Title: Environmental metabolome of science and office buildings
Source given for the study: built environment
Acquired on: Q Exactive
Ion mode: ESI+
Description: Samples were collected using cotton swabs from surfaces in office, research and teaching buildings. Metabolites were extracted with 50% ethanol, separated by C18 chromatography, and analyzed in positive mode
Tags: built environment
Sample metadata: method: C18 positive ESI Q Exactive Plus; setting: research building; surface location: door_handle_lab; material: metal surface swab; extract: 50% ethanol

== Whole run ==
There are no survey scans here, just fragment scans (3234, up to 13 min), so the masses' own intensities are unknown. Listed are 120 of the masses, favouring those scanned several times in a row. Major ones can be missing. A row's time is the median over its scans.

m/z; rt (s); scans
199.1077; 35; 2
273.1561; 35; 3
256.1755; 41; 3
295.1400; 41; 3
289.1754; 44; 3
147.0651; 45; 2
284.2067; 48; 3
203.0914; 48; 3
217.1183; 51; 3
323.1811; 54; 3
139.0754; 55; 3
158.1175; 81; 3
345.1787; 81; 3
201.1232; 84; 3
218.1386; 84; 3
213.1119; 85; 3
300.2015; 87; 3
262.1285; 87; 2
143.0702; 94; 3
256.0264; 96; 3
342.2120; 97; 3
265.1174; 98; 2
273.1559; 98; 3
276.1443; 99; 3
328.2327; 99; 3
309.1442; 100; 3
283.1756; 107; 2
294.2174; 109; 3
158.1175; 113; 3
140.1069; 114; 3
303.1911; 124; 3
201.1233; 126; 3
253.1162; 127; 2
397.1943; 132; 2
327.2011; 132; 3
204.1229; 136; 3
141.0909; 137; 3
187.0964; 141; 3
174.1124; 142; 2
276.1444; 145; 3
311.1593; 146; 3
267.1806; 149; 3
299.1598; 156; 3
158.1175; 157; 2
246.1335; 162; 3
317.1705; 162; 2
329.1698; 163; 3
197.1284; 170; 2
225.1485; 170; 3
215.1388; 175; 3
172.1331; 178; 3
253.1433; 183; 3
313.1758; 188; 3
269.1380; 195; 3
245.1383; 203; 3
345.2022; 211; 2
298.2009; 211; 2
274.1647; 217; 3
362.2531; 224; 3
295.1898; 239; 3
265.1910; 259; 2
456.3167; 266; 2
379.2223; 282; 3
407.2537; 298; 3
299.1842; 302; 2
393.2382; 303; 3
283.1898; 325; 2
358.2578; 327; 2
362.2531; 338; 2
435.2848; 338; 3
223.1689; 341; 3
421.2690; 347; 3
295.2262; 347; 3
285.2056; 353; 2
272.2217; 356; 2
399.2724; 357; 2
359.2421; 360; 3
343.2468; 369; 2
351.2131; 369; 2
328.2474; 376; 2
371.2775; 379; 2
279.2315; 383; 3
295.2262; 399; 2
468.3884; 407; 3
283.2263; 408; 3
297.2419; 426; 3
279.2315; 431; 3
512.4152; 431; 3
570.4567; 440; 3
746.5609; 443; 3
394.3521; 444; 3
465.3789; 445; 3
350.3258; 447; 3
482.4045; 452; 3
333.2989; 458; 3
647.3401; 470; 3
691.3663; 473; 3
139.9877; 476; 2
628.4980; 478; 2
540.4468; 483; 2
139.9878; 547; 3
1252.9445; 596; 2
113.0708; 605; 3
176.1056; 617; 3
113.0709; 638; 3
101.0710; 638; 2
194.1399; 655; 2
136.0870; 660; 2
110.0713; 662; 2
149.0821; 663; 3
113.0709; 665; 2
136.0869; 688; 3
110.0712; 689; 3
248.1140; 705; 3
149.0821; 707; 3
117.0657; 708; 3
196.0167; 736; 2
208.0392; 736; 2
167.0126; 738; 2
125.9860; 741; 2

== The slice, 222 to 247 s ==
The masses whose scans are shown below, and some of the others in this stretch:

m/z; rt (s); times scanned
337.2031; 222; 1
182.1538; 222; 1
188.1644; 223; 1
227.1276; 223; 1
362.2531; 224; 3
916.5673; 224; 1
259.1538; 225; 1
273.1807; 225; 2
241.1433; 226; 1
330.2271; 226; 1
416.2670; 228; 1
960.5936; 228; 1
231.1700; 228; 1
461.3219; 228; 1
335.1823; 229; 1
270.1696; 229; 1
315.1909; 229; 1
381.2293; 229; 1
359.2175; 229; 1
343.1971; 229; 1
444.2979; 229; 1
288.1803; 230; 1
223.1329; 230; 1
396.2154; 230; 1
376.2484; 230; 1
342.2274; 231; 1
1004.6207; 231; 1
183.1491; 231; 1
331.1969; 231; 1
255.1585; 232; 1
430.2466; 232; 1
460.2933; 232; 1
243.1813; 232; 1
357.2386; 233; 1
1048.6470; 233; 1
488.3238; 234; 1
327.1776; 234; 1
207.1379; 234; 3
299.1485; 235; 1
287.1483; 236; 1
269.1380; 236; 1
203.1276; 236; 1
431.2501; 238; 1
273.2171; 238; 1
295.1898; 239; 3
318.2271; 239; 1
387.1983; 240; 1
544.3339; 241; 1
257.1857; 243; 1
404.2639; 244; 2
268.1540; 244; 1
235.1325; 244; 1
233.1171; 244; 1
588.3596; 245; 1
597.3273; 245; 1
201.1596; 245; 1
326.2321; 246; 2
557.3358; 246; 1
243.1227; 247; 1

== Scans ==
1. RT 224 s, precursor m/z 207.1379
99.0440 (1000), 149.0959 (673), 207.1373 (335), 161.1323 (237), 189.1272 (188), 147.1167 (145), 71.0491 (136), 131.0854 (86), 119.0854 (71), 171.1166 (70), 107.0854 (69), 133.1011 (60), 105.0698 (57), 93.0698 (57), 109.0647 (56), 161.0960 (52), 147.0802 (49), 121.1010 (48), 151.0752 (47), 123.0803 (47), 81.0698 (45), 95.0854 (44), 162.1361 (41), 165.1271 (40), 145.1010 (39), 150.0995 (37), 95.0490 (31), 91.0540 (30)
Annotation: Ion formula C13H19O2+; adduct and structure open. Confidence 0.99.
Fragment ions:
  207.1373 C13H19O2+ precursor
  189.1272 C13H17O+
  171.1166 C13H15+
  161.1323 C12H17+
  161.0960 C11H13O+
  151.0752 C9H11O2+
  149.0959 C10H13O+
  147.1167 C11H15+
  147.0802 C10H11O+
  133.1011 C10H13+
  131.0854 C10H11+
  123.0803 C8H11O+
  121.1010 C9H13+
  119.0854 C9H11+
  109.0647 C7H9O+
  107.0854 C8H11+
  105.0698 C8H9+
  99.0440 C5H7O2+
  95.0854 C7H11+
  93.0698 C7H9+
  81.0698 C6H9+
  71.0491 C4H7O+

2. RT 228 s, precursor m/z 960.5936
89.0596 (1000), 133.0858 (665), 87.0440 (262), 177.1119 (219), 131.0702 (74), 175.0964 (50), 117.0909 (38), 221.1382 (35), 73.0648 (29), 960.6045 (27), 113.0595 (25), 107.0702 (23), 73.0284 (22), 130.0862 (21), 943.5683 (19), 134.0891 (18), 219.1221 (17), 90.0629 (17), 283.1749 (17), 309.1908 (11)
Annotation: [M+NH4]+ of C42H86O22, probably OCCOCCOCCOCCOCCOCCOCCOCCOCCOCCOCCOCCOCCOCCOCCOCCOCCOCCOCCOCCOCCO. Confidence 0.77. Class: Organooxygen compounds.
Candidates for C42H86O22 [M+NH4]+, with the chance of each:
  77% OCCOCCOCCOCCOCCOCCOCCOCCOCCOCCOCCOCCOCCOCCOCCOCCOCCOCCOCCOCCOCCO
  23% not listed
Fragment ions:
  960.6045 C42H90NO22+ precursor
  177.1119 C8H17O4+ (piece *CCOCCOCCOCCO)
  175.0964 C8H15O4+
  133.0858 C6H13O3+ (piece *CCOCCOCCO)
  131.0702 C6H11O3+
  89.0596 C4H9O2+ (piece *CCOCCO)
  87.0440 C4H7O2+

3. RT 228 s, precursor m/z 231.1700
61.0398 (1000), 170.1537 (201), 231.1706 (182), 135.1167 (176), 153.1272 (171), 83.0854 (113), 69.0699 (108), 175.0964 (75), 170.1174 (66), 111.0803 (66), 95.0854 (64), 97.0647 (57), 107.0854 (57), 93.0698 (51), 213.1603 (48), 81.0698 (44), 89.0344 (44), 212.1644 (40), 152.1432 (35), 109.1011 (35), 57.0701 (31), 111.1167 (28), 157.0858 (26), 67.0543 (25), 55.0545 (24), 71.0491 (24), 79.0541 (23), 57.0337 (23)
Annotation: C11H23N2O3+; most likely C11H22N2O3 as [M+H]+. No structure assigned. Confidence 0.91.
Candidates for C11H22N2O3 [M+H]+, with the chance of each:
  13% NC(=O)NC(=O)CCCCCCCCCO (in silico)
  7% CCCCCCCC(O)CC(=O)NC(N)=O (in silico)
  80% not listed
Fragment ions:
  231.1706 C11H23N2O3+ precursor
  213.1603 C11H21N2O2+
  170.1537 C10H20NO+
  170.1174 C9H16NO2+
  153.1272 C10H17O+
  135.1167 C10H15+
  111.0803 C7H11O+
  107.0854 C8H11+
  97.0647 C6H9O+
  95.0854 C7H11+
  93.0698 C7H9+
  89.0344 C2H5N2O2+
  83.0854 C6H11+
  81.0698 C6H9+
  69.0699 C5H9+

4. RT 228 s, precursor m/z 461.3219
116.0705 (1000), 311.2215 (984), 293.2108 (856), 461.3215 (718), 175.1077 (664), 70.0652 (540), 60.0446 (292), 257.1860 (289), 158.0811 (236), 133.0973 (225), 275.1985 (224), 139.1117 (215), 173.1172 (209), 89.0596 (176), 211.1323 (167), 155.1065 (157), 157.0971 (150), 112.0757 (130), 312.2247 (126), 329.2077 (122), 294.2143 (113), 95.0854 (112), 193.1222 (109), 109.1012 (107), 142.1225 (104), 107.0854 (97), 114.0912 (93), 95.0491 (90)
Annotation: Low-mass fragments fit 173.1172 C9H17O3+, 158.0811 C7H12NO3+, 157.0971 C7H13N2O2+, 155.1065 C9H15O2+, 142.1225 C8H16NO+, 139.1117 C9H15O+, 133.0973 C5H13N2O2+, 116.0705 C5H10NO2+, 114.0912 C6H12NO+, 112.0757 C6H10NO+, 109.1012 C8H13+, 107.0854 C8H11+, 95.0854 C7H11+, 95.0491 C6H7O+, 89.0596 C4H9O2+, 70.0652 C4H8N+, 60.0446 C2H6NO+. Commonly read as 89.0596 (polyethylene glycol unit), 70.0652 (proline immonium), though other structures fit. Formula candidates: C23H45N2O7+, score 0.35. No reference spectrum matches.

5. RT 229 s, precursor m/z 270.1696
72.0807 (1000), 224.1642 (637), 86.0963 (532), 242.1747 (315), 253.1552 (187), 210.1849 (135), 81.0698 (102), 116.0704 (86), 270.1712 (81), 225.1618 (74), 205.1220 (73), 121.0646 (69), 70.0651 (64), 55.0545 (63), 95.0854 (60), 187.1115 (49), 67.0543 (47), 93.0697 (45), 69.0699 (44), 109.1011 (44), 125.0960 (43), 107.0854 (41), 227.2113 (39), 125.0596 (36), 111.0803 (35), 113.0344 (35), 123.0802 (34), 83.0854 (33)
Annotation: Ion formula C14H24NO4+; adduct and structure open. Confidence 0.98. Class: Carboxylic acids and derivatives.
Fragment ions:
  270.1712 C14H24NO4+ precursor
  242.1747 C13H24NO3+
  224.1642 C13H22NO2+
  205.1220 C13H17O2+
  187.1115 C13H15O+
  125.0960 C8H13O+
  121.0646 C8H9O+
  116.0704 C5H10NO2+
  109.1011 C8H13+
  107.0854 C8H11+
  95.0854 C7H11+
  93.0697 C7H9+
  86.0963 C5H12N+
  81.0698 C6H9+
  72.0807 C4H10N+
  70.0651 C4H8N+
  69.0699 C5H9+
  67.0543 C5H7+
  55.0545 C4H7+

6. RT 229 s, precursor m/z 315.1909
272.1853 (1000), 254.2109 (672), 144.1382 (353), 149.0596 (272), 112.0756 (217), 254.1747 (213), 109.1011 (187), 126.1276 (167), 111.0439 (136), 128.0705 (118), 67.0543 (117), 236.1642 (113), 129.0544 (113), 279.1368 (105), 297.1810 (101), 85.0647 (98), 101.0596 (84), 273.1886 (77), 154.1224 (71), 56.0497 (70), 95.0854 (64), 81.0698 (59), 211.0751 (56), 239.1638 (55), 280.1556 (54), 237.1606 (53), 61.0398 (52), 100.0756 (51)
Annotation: Ion formula probably C15H27N2O5+. Confidence 0.57.
Fragment ions:
  297.1810 C15H25N2O4+
  272.1853 C14H26NO4+
  254.1747 C14H24NO3+
  239.1638 C14H23O3+
  236.1642 C14H22NO2+
  154.1224 C9H16NO+
  149.0596 C9H9O2+
  144.1382 C8H18NO+
  129.0544 C6H9O3+
  128.0705 C6H10NO2+
  126.1276 C8H16N+
  112.0756 C6H10NO+
  111.0439 C6H7O2+
  109.1011 C8H13+
  101.0596 C5H9O2+
  100.0756 C5H10NO+
  95.0854 C7H11+
  85.0647 C5H9O+
  81.0698 C6H9+
  67.0543 C5H7+
  56.0497 C3H6N+

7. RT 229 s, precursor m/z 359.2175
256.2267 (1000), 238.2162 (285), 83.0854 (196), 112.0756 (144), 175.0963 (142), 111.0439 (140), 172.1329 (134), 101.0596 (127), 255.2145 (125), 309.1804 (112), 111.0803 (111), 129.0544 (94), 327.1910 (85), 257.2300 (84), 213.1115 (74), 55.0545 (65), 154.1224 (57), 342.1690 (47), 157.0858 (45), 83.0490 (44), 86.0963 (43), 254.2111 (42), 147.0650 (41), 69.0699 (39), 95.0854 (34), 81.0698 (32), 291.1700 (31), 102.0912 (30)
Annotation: Ion formula probably C17H31N2O6+. Confidence 0.59.
Fragment ions:
  327.1910 C16H27N2O5+
  309.1804 C16H25N2O4+
  256.2267 C15H30NO2+
  254.2111 C15H28NO2+
  238.2162 C15H28NO+
  213.1115 C11H17O4+
  175.0963 C8H15O4+
  172.1329 C9H18NO2+
  157.0858 C8H13O3+
  154.1224 C9H16NO+
  147.0650 C6H11O4+
  129.0544 C6H9O3+
  112.0756 C6H10NO+
  111.0803 C7H11O+
  111.0439 C6H7O2+
  101.0596 C5H9O2+
  86.0963 C5H12N+
  83.0854 C6H11+
  83.0490 C5H7O+
  55.0545 C4H7+

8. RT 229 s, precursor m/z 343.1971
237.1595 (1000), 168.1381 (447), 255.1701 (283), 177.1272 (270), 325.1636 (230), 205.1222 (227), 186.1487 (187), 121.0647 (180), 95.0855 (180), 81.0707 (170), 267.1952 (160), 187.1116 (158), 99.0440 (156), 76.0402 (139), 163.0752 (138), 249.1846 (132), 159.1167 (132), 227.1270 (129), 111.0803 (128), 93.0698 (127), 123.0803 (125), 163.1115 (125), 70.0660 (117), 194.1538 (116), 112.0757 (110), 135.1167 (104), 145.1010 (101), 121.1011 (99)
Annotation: Low-mass fragments fit 168.1381 C10H18NO+, 163.1115 C11H15O+, 159.1167 C12H15+, 145.1010 C11H13+, 135.1167 C10H15+, 123.0803 C8H11O+, 121.1011 C9H13+, 121.0647 C8H9O+, 112.0757 C6H10NO+, 111.0803 C7H11O+, 99.0440 C5H7O2+, 95.0855 C7H11+, 93.0698 C7H9+. Formula candidates: C15H27N4O5+, score 0.38. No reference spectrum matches.

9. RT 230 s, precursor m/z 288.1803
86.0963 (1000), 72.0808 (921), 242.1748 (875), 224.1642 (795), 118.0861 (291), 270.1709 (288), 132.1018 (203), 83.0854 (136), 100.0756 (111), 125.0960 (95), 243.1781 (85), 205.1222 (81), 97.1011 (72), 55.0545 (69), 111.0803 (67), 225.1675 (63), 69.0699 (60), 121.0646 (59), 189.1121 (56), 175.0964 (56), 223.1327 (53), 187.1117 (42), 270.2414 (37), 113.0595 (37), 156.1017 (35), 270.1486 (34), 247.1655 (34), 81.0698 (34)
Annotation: C14H26NO5+; most likely C14H25NO5 as [M+H]+. No structure assigned. Confidence 0.98. Class: Carboxylic acids and derivatives.
Candidates for C14H25NO5 [M+H]+, with the chance of each:
  18% CC(C)C(NC(=O)CCCCCCCC(=O)O)C(=O)O (in silico)
  82% not listed
Fragment ions:
  242.1748 C13H24NO3+
  224.1642 C13H22NO2+
  223.1327 C13H19O3+
  205.1222 C13H17O2+
  189.1121 C9H17O4+
  187.1117 C13H15O+
  175.0964 C8H15O4+
  132.1018 C6H14NO2+
  125.0960 C8H13O+
  121.0646 C8H9O+
  118.0861 C5H12NO2+
  111.0803 C7H11O+
  100.0756 C5H10NO+
  97.1011 C7H13+
  86.0963 C5H12N+
  83.0854 C6H11+
  72.0808 C4H10N+
  69.0699 C5H9+
  55.0545 C4H7+

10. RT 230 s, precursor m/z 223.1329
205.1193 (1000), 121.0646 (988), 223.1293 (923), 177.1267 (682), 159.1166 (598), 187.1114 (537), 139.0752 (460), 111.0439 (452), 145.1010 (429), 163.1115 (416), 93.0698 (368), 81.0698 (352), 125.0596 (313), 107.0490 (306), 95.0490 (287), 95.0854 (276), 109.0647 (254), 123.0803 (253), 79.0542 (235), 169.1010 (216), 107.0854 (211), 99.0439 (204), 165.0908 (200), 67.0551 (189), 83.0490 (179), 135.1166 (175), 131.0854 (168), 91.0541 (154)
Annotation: Mass differences fit 2 H2O to 187.1114, CH2O2 to 177.1267, C2H4O2 to 163.1115, CH2O2 + H2O to 159.1166. Low-mass fragments fit 163.1115 C11H15O+, 159.1166 C12H15+, 145.1010 C11H13+, 135.1166 C10H15+, 131.0854 C10H11+, 125.0596 C7H9O2+, 123.0803 C8H11O+, 121.0646 C8H9O+, 111.0439 C6H7O2+, 109.0647 C7H9O+, 107.0854 C8H11+, 107.0490 C7H7O+, 99.0439 C5H7O2+, 95.0854 C7H11+, 95.0490 C6H7O+, 93.0698 C7H9+, 91.0541 C7H7+, 83.0490 C5H7O+, 81.0698 C6H9+, 79.0542 C6H7+. Commonly read as 91.0541 (benzyl or tropylium), though other structures fit. Formula: undetermined. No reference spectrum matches.

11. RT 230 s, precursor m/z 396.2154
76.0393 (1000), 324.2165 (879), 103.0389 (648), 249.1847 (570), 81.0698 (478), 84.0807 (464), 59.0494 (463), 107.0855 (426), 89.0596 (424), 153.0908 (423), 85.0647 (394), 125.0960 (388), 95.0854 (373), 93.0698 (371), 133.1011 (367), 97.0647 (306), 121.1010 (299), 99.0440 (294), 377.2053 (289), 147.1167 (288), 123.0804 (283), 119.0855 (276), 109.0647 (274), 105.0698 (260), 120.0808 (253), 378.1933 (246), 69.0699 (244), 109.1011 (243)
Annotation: Low-mass fragments fit 147.1167 C11H15+, 133.1011 C10H13+, 125.0960 C8H13O+, 123.0804 C8H11O+, 121.1010 C9H13+, 120.0808 C8H10N+, 119.0855 C9H11+, 109.1011 C8H13+, 109.0647 C7H9O+, 107.0855 C8H11+, 105.0698 C8H9+, 103.0389 C4H7O3+, 99.0440 C5H7O2+, 97.0647 C6H9O+, 95.0854 C7H11+, 93.0698 C7H9+, 89.0596 C4H9O2+, 85.0647 C5H9O+, 84.0807 C5H10N+, 81.0698 C6H9+, 76.0393 C2H6NO2+, 69.0699 C5H9+, 59.0494 C3H7O+. Commonly read as 120.0808 (phenylalanine immonium), 89.0596 (polyethylene glycol unit), 84.0807 (lysine or pipecolate immonium), though other structures fit. Formula candidates: C24H30NO4+, score 0.23. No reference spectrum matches.

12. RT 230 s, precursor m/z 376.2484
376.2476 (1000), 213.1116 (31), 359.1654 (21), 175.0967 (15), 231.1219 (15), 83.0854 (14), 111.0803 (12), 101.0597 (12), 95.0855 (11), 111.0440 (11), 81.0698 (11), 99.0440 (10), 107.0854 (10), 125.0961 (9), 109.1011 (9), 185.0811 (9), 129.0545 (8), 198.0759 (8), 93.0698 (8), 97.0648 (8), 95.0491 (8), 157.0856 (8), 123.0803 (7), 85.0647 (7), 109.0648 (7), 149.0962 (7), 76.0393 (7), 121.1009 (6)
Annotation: Ion formula C22H34NO4+; adduct and structure open. Confidence 1.00.
Fragment ions:
  376.2476 C22H34NO4+ precursor
  213.1116 C11H17O4+
  198.0759 C9H12NO4+
  185.0811 C9H13O4+
  175.0967 C8H15O4+
  157.0856 C8H13O3+
  149.0962 C10H13O+
  129.0545 C6H9O3+
  125.0961 C8H13O+
  123.0803 C8H11O+
  121.1009 C9H13+
  111.0803 C7H11O+
  111.0440 C6H7O2+
  109.1011 C8H13+
  109.0648 C7H9O+
  107.0854 C8H11+
  101.0597 C5H9O2+
  99.0440 C5H7O2+
  97.0648 C6H9O+
  95.0855 C7H11+
  95.0491 C6H7O+
  93.0698 C7H9+
  85.0647 C5H9O+
  83.0854 C6H11+
  81.0698 C6H9+
  76.0393 C2H6NO2+

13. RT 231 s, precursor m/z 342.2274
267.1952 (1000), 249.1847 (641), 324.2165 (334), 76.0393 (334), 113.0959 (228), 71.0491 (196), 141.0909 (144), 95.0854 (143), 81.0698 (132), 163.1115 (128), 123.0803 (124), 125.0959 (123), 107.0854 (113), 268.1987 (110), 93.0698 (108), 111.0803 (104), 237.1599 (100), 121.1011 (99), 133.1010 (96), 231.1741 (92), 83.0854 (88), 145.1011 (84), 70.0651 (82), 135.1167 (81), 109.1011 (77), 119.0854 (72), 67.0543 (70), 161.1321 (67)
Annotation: Ion formula probably C18H32NO5+. Confidence 0.76.
Fragment ions:
  324.2165 C18H30NO4+
  267.1952 C16H27O3+
  249.1847 C16H25O2+
  231.1741 C16H23O+
  163.1115 C11H15O+
  161.1321 C12H17+
  145.1011 C11H13+
  141.0909 C8H13O2+
  135.1167 C10H15+
  133.1010 C10H13+
  125.0959 C8H13O+
  123.0803 C8H11O+
  121.1011 C9H13+
  119.0854 C9H11+
  113.0959 C7H13O+
  111.0803 C7H11O+
  109.1011 C8H13+
  107.0854 C8H11+
  95.0854 C7H11+
  93.0698 C7H9+
  83.0854 C6H11+
  81.0698 C6H9+
  76.0393 C2H6NO2+
  71.0491 C4H7O+
  70.0651 C4H8N+
  67.0543 C5H7+

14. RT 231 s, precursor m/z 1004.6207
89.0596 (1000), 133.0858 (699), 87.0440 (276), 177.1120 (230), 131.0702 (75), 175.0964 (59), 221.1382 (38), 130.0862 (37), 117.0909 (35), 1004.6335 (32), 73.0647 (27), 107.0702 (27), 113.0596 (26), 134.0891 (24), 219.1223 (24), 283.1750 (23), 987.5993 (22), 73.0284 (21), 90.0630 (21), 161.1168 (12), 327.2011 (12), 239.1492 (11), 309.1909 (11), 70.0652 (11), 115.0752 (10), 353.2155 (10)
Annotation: [M+NH4]+ of C44H90O23, probably OCCOCCOCCOCCOCCOCCOCCOCCOCCOCCOCCOCCOCCOCCOCCOCCOCCOCCOCCOCCOCCOCCO. Confidence 0.75. Class: Organooxygen compounds.
Candidates for C44H90O23 [M+NH4]+, with the chance of each:
  75% OCCOCCOCCOCCOCCOCCOCCOCCOCCOCCOCCOCCOCCOCCOCCOCCOCCOCCOCCOCCOCCOCCO
  25% not listed
Fragment ions:
  177.1120 C8H17O4+ (piece *CCOCCOCCOCCO)
  175.0964 C8H15O4+
  133.0858 C6H13O3+ (piece *CCOCCOCCO)
  131.0702 C6H11O3+
  89.0596 C4H9O2+ (piece *CCOCCO)
  87.0440 C4H7O2+

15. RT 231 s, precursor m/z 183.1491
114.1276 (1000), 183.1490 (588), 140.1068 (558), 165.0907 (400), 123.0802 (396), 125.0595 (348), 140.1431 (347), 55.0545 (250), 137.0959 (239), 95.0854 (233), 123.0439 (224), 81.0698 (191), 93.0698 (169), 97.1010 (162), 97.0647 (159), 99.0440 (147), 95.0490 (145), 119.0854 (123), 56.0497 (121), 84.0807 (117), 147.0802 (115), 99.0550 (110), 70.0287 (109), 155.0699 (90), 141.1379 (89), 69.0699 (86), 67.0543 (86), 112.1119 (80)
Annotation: Ion formula probably C10H19N2O+. Confidence 0.72.
Fragment ions:
  183.1490 C10H19N2O+ precursor
  141.1379 C8H17N2+
  140.1431 C9H18N+
  140.1068 C8H14NO+
  137.0959 C9H13O+
  123.0802 C8H11O+
  119.0854 C9H11+
  114.1276 C7H16N+
  112.1119 C7H14N+
  99.0550 C4H7N2O+
  97.1010 C7H13+
  97.0647 C6H9O+
  95.0854 C7H11+
  95.0490 C6H7O+
  93.0698 C7H9+
  84.0807 C5H10N+
  81.0698 C6H9+
  70.0287 C3H4NO+
  69.0699 C5H9+
  67.0543 C5H7+
  56.0497 C3H6N+
  55.0545 C4H7+

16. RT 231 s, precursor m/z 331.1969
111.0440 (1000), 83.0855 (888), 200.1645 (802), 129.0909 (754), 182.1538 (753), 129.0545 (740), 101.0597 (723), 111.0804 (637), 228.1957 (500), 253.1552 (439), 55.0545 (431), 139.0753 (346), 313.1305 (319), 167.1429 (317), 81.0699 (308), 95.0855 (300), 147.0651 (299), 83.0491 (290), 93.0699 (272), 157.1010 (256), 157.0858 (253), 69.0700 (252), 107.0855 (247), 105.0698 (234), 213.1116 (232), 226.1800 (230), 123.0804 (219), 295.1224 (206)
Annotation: Low-mass fragments fit 129.0909 C7H13O2+, 129.0545 C6H9O3+, 123.0804 C8H11O+, 111.0804 C7H11O+, 111.0440 C6H7O2+, 107.0855 C8H11+, 105.0698 C8H9+, 101.0597 C5H9O2+, 95.0855 C7H11+, 93.0699 C7H9+, 83.0855 C6H11+, 83.0491 C5H7O+, 81.0699 C6H9+, 69.0700 C5H9+, 55.0545 C4H7+. Formula candidates: C14H27N4O5+, score 0.45. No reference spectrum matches.

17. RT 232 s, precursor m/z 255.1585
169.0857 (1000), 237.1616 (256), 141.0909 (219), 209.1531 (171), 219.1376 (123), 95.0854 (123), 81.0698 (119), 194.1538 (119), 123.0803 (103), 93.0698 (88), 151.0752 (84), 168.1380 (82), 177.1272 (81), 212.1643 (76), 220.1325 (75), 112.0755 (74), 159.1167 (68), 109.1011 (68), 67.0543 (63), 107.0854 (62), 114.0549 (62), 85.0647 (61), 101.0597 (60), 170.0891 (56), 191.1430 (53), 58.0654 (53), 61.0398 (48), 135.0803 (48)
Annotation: C14H23O4+; most likely C14H22O4 as [M+H]+. No structure assigned. Confidence 0.90.
Fragment ions:
  219.1376 C14H19O2+
  209.1531 C13H21O2+
  191.1430 C13H19O+
  177.1272 C12H17O+
  169.0857 C9H13O3+
  159.1167 C12H15+
  151.0752 C9H11O2+
  141.0909 C8H13O2+
  135.0803 C9H11O+
  123.0803 C8H11O+
  109.1011 C8H13+
  107.0854 C8H11+
  101.0597 C5H9O2+
  95.0854 C7H11+
  93.0698 C7H9+
  85.0647 C5H9O+
  81.0698 C6H9+
  67.0543 C5H7+

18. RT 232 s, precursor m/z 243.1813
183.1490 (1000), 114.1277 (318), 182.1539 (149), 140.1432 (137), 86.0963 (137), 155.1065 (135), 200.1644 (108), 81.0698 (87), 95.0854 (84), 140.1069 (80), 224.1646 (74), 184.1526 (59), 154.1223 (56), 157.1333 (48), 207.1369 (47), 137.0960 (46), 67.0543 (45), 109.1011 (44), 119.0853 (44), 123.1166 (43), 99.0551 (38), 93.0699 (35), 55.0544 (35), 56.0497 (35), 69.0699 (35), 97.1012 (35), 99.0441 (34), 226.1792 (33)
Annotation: Low-mass fragments fit 154.1223 C9H16NO+, 140.1432 C9H18N+, 140.1069 C8H14NO+, 114.1277 C7H16N+, 95.0854 C7H11+, 86.0963 C5H12N+, 81.0698 C6H9+. Formula candidates: C11H23N4O2+, score 0.38. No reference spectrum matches.

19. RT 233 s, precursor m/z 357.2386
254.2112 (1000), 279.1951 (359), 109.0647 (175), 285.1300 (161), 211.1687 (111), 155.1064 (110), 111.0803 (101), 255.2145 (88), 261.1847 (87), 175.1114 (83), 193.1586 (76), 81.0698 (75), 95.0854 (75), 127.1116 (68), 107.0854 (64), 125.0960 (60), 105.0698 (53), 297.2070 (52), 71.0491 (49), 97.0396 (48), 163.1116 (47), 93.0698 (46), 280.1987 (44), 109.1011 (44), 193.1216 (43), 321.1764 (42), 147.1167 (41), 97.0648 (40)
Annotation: Low-mass fragments fit 155.1064 C9H15O2+, 127.1116 C8H15O+, 125.0960 C8H13O+, 111.0803 C7H11O+, 109.0647 C7H9O+, 107.0854 C8H11+, 105.0698 C8H9+, 95.0854 C7H11+, 81.0698 C6H9+. Formula candidates: C18H33N2O5+, score 0.21. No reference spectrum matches.

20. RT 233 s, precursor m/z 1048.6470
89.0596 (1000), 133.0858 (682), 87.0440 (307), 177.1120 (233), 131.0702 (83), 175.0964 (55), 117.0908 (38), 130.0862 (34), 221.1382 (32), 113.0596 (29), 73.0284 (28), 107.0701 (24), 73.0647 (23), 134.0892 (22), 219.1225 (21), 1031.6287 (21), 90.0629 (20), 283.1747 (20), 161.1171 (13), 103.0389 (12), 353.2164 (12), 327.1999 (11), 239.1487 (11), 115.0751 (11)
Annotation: Tentatively OCCOCCOCCOCCOCCOCCOCCOCCOCCOCCOCCOCCOCCOCCOCCOCCOCCOCCOCCOCCOCCOCCOCCO (C46H94O24, [M+NH4]+). Confidence 0.67.
Candidates for C46H94O24 [M+NH4]+, with the chance of each:
  67% OCCOCCOCCOCCOCCOCCOCCOCCOCCOCCOCCOCCOCCOCCOCCOCCOCCOCCOCCOCCOCCOCCOCCO
  33% not listed
Fragment ions:
  177.1120 C8H17O4+
  175.0964 C8H15O4+
  133.0858 C6H13O3+
  131.0702 C6H11O3+
  89.0596 C4H9O2+
  87.0440 C4H7O2+

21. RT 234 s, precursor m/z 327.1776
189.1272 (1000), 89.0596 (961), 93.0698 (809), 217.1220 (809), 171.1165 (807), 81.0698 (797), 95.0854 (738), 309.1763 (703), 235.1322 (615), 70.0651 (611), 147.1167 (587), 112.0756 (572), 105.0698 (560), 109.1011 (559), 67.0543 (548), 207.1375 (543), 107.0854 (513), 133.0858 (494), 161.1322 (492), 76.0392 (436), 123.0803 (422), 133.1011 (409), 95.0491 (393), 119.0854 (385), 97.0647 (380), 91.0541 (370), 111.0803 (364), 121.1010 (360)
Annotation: Low-mass fragments fit 171.1165 C13H15+, 161.1322 C12H17+, 147.1167 C11H15+, 133.1011 C10H13+, 133.0858 C6H13O3+, 123.0803 C8H11O+, 121.1010 C9H13+, 119.0854 C9H11+, 112.0756 C6H10NO+, 111.0803 C7H11O+, 109.1011 C8H13+, 107.0854 C8H11+, 105.0698 C8H9+, 97.0647 C6H9O+, 95.0854 C7H11+, 95.0491 C6H7O+, 93.0698 C7H9+, 91.0541 C7H7+, 89.0596 C4H9O2+, 81.0698 C6H9+, 76.0392 C2H6NO2+, 70.0651 C4H8N+, 67.0543 C5H7+. Commonly read as 133.0858 (polyethylene glycol unit), 91.0541 (benzyl or tropylium), 89.0596 (polyethylene glycol unit), though other structures fit. Formula: undetermined. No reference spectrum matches.

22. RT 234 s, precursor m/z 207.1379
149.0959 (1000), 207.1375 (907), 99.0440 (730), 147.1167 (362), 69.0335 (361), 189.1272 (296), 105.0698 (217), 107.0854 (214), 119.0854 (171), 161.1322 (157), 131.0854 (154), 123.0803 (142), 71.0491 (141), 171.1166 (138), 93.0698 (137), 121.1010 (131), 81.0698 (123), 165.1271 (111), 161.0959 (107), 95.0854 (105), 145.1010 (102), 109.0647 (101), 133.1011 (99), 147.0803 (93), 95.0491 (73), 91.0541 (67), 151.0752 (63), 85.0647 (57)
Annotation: Ion formula C13H19O2+; adduct and structure open. Confidence 0.99.
Fragment ions:
  207.1375 C13H19O2+ precursor
  189.1272 C13H17O+
  171.1166 C13H15+
  165.1271 C11H17O+
  161.1322 C12H17+
  161.0959 C11H13O+
  151.0752 C9H11O2+
  149.0959 C10H13O+
  147.1167 C11H15+
  147.0803 C10H11O+
  145.1010 C11H13+
  133.1011 C10H13+
  131.0854 C10H11+
  123.0803 C8H11O+
  121.1010 C9H13+
  119.0854 C9H11+
  109.0647 C7H9O+
  107.0854 C8H11+
  105.0698 C8H9+
  99.0440 C5H7O2+
  95.0854 C7H11+
  95.0491 C6H7O+
  93.0698 C7H9+
  91.0541 C7H7+
  85.0647 C5H9O+
  81.0698 C6H9+
  71.0491 C4H7O+
  69.0335 C4H5O+

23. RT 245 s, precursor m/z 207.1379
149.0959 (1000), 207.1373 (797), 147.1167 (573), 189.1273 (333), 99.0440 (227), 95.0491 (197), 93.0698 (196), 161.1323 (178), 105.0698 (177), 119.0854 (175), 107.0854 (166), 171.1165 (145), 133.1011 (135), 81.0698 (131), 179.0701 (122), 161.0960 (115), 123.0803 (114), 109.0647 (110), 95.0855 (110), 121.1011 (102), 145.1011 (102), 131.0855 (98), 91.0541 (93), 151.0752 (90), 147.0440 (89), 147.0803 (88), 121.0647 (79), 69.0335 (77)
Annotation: Ion formula C13H19O2+; adduct and structure open. Confidence 1.00.
Fragment ions:
  207.1373 C13H19O2+ precursor
  189.1273 C13H17O+
  171.1165 C13H15+
  161.1323 C12H17+
  161.0960 C11H13O+
  151.0752 C9H11O2+
  149.0959 C10H13O+
  147.1167 C11H15+
  147.0803 C10H11O+
  145.1011 C11H13+
  133.1011 C10H13+
  131.0855 C10H11+
  123.0803 C8H11O+
  121.1011 C9H13+
  121.0647 C8H9O+
  119.0854 C9H11+
  109.0647 C7H9O+
  107.0854 C8H11+
  105.0698 C8H9+
  99.0440 C5H7O2+
  95.0855 C7H11+
  95.0491 C6H7O+
  93.0698 C7H9+
  91.0541 C7H7+
  81.0698 C6H9+
  69.0335 C4H5O+

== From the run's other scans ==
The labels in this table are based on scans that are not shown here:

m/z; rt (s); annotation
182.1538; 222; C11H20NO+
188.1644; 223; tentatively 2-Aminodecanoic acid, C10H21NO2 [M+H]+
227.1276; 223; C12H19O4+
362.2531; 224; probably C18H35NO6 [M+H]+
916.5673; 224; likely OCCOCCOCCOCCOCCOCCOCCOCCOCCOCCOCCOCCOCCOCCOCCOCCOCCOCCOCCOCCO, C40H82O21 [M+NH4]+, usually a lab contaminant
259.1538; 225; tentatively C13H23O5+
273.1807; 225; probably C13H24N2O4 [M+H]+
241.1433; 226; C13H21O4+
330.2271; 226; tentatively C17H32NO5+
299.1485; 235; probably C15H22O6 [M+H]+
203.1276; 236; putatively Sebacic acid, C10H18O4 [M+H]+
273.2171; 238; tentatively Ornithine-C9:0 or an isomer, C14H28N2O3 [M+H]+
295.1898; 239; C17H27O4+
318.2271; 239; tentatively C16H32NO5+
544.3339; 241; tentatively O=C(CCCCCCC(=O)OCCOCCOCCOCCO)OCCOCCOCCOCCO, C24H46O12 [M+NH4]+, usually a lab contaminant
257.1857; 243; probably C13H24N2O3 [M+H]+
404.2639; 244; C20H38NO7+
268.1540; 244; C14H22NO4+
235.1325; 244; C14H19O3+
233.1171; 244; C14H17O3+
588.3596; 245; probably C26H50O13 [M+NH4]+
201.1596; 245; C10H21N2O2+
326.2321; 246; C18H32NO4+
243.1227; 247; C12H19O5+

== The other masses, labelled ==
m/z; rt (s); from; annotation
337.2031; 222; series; likely an ethoxylated polymer, one of a series with steps of C2H4O
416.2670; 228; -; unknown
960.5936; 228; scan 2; likely OCCOCCOCCOCCOCCOCCOCCOCCOCCOCCOCCOCCOCCOCCOCCOCCOCCOCCOCCOCCOCCO, C42H86O22 [M+NH4]+, usually a lab contaminant
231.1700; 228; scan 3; probably C11H22N2O3 [M+H]+
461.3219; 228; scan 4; unknown
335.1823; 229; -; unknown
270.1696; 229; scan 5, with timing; probably [M+H-H2O]+ of the molecule that gives 288.1803 (C14H25NO5)
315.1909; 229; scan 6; tentatively C15H27N2O5+
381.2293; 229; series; likely an ethoxylated polymer, one of a series with steps of C2H4O
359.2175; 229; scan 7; tentatively C17H31N2O6+
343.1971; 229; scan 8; unknown
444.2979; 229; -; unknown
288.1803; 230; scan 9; probably C14H25NO5 [M+H]+
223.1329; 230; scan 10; unknown
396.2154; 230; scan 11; unknown
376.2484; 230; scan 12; C22H34NO4+
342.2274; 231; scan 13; tentatively C18H32NO5+
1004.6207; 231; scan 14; likely OCCOCCOCCOCCOCCOCCOCCOCCOCCOCCOCCOCCOCCOCCOCCOCCOCCOCCOCCOCCOCCOCCO, C44H90O23 [M+NH4]+, usually a lab contaminant
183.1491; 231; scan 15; tentatively C10H19N2O+
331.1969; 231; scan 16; unknown
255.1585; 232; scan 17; probably C14H22O4 [M+H]+
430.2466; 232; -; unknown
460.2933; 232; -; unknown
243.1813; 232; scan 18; unknown
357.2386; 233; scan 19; unknown
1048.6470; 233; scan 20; tentatively OCCOCCOCCOCCOCCOCCOCCOCCOCCOCCOCCOCCOCCOCCOCCOCCOCCOCCOCCOCCOCCOCCOCCO, C46H94O24 [M+NH4]+, usually a lab contaminant
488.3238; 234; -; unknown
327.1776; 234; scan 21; unknown
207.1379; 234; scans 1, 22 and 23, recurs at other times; C13H19O2+ (perhaps background, or a peak's tail)
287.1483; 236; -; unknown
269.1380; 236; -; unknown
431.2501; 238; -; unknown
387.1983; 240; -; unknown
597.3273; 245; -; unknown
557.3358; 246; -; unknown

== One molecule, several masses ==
- At 230 s, 2 masses probably come from one molecule, C14H25NO5: 288.1803 [M+H]+ and 270.1696 [M+H-H2O]+.